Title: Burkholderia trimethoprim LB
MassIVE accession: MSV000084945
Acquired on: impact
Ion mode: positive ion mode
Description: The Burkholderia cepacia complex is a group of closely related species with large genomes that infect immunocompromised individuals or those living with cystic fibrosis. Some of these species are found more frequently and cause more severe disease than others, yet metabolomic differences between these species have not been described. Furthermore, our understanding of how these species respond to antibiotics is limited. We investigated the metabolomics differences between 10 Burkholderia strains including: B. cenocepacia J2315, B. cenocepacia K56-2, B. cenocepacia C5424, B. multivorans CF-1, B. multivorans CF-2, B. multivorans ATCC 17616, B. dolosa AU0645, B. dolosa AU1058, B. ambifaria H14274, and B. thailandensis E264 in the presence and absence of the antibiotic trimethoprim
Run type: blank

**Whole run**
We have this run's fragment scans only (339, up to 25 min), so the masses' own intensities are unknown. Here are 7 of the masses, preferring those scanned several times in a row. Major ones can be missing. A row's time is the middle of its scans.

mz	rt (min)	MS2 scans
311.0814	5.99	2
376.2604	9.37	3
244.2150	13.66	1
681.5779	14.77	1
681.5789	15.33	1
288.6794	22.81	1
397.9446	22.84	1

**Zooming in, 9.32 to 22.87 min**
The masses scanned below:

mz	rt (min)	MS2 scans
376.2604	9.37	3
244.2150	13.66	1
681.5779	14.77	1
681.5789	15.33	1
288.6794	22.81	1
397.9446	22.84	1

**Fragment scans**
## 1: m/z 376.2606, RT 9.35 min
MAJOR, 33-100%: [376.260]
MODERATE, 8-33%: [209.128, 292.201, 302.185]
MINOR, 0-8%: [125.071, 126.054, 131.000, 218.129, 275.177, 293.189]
[M+H]+ of C21H33N3O3; best candidate, uncertain: CC(C)(C)C(=O)Nc1cc(NC(=O)C(C)(C)C)cc(NC(=O)C(C)(C)C)c1. Confidence 0.69. Class: Benzene and substituted derivatives.
Annotated peaks: 376.260 = precursor; 302.185 = C17H24N3O2+ (loss of C4H10O); 292.201 = C16H26N3O2+ (loss of C5H8O); 218.129 = C12H16N3O+ (loss of C9H18O2); 209.128 = C11H17N2O2+ (loss of C10H17NO); 126.054 = C6H8NO2+; 125.071 = C6H9N2O+
Structure candidates for C21H33N3O3 [M+H]+, most likely first: 69% CC(C)(C)C(=O)Nc1cc(NC(=O)C(C)(C)C)cc(NC(=O)C(C)(C)C)c1; 31% none of these

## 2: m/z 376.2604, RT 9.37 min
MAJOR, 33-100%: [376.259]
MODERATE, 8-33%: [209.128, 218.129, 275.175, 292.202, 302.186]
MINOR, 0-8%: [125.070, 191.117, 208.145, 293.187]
[M+H]+ of C21H33N3O3, probably CC(C)(C)C(=O)Nc1cc(NC(=O)C(C)(C)C)cc(NC(=O)C(C)(C)C)c1. Confidence 0.70. Class: Benzene and substituted derivatives.
Annotated peaks: 376.259 = precursor; 302.186 = C17H24N3O2+ (loss of C4H10O); 293.187 = C16H25N2O3+ (loss of C5H9N); 292.202 = C16H26N3O2+ (loss of C5H8O); 275.175 = C16H23N2O2+ (loss of C5H11NO); 218.129 = C12H16N3O+ (loss of C9H18O2); 209.128 = C11H17N2O2+ (loss of C10H17NO); 208.145 = C11H18N3O+ (loss of C10H16O2); 191.117 = C11H15N2O+ (loss of C10H19NO2); 125.070 = C6H9N2O+
Structure candidates for C21H33N3O3 [M+H]+, most likely first: 70% CC(C)(C)C(=O)Nc1cc(NC(=O)C(C)(C)C)cc(NC(=O)C(C)(C)C)c1; 30% none of these

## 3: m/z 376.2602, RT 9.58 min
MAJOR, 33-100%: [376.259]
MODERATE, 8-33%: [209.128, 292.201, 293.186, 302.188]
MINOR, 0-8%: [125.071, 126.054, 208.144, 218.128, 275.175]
[M+H]+ of C21H33N3O3, probably CC(C)(C)C(=O)Nc1cc(NC(=O)C(C)(C)C)cc(NC(=O)C(C)(C)C)c1. Confidence 0.70. Class: Benzene and substituted derivatives.
Annotated peaks: 376.259 = precursor; 302.188 = C19H26O3+•; 293.186 = C16H25N2O3+ (loss of C5H9N); 292.201 = C16H26N3O2+ (loss of C5H8O); 275.175 = C16H23N2O2+ (loss of C5H11NO); 218.128 = C12H16N3O+ (loss of C9H18O2); 209.128 = C11H17N2O2+ (loss of C10H17NO); 208.144 = C11H18N3O+ (loss of C10H16O2); 126.054 = C6H8NO2+; 125.071 = C6H9N2O+
Structure candidates for C21H33N3O3 [M+H]+, most likely first: 70% CC(C)(C)C(=O)Nc1cc(NC(=O)C(C)(C)C)cc(NC(=O)C(C)(C)C)c1; 30% none of these

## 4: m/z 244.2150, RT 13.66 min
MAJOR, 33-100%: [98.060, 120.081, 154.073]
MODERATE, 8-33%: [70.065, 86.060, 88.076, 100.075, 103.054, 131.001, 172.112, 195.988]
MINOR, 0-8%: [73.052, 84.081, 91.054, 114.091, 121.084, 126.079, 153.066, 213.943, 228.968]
Unknown.

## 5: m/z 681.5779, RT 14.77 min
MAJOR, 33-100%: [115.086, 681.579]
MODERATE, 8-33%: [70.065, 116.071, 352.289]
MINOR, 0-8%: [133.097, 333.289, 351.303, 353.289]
Tentatively CCCCCCCCCCCCCC(CC(=O)NC(CCCN)C(=O)O)OC(=O)CC(O)CCCCCCCC1CC1CCCCCC or a related isomer (C40H76N2O6, [M+H]+). Confidence 0.53. Class: Carboxylic acids and derivatives.
Annotated peaks: 681.579 = precursor; 333.289 = C21H37N2O+; 133.097 = C5H13N2O2+; 116.071 = C5H10NO2+; 115.086 = C5H11N2O+; 70.065 = C4H8N+

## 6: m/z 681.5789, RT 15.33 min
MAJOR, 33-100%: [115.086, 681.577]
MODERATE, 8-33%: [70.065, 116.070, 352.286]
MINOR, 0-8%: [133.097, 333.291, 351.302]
Tentatively CCCCCCCCCCCCCC(CC(=O)NC(CCCN)C(=O)O)OC(=O)CC(O)CCCCCCCC1CC1CCCCCC or a related isomer (C40H76N2O6, [M+H]+). Confidence 0.53. Class: Carboxylic acids and derivatives.
Annotated peaks: 681.577 = precursor; 352.286 = C24H36N2+•; 333.291 = C21H37N2O+; 133.097 = C5H13N2O2+; 116.070 = C5H10NO2+; 115.086 = C5H11N2O+; 70.065 = C4H8N+

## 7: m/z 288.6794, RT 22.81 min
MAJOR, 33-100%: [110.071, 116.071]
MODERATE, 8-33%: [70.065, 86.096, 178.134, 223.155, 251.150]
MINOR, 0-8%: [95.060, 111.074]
Fragments with one fitting formula: 86.096 C5H12N+, 70.065 C4H8N+. Often a marker: 86.096 (leucine or isoleucine immonium), 70.065 (proline immonium); isomers are possible.

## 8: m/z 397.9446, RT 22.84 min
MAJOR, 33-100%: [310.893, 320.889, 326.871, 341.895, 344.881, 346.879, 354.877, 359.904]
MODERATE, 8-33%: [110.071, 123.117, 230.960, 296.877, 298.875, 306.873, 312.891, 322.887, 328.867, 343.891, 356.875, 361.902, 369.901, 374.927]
Reads as inorganic or metal-containing ion. Confidence 0.65.

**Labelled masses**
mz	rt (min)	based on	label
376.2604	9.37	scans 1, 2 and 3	likely CC(C)(C)C(=O)Nc1cc(NC(=O)C(C)(C)C)cc(NC(=O)C(C)(C)C)c1, C21H33N3O3 [M+H]+, usually a lab contaminant
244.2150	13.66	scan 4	unlabelled
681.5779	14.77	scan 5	tentatively CCCCCCCCCCCCCC(CC(=O)NC(CCCN)C(=O)O)OC(=O)CC(O)CCCCCCCC1CC1CCCCCC or an isomer, C40H76N2O6 [M+H]+
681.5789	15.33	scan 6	tentatively CCCCCCCCCCCCCC(CC(=O)NC(CCCN)C(=O)O)OC(=O)CC(O)CCCCCCCC1CC1CCCCCC or an isomer, C40H76N2O6 [M+H]+
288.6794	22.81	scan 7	unlabelled
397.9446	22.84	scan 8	probably an inorganic or metal-containing ion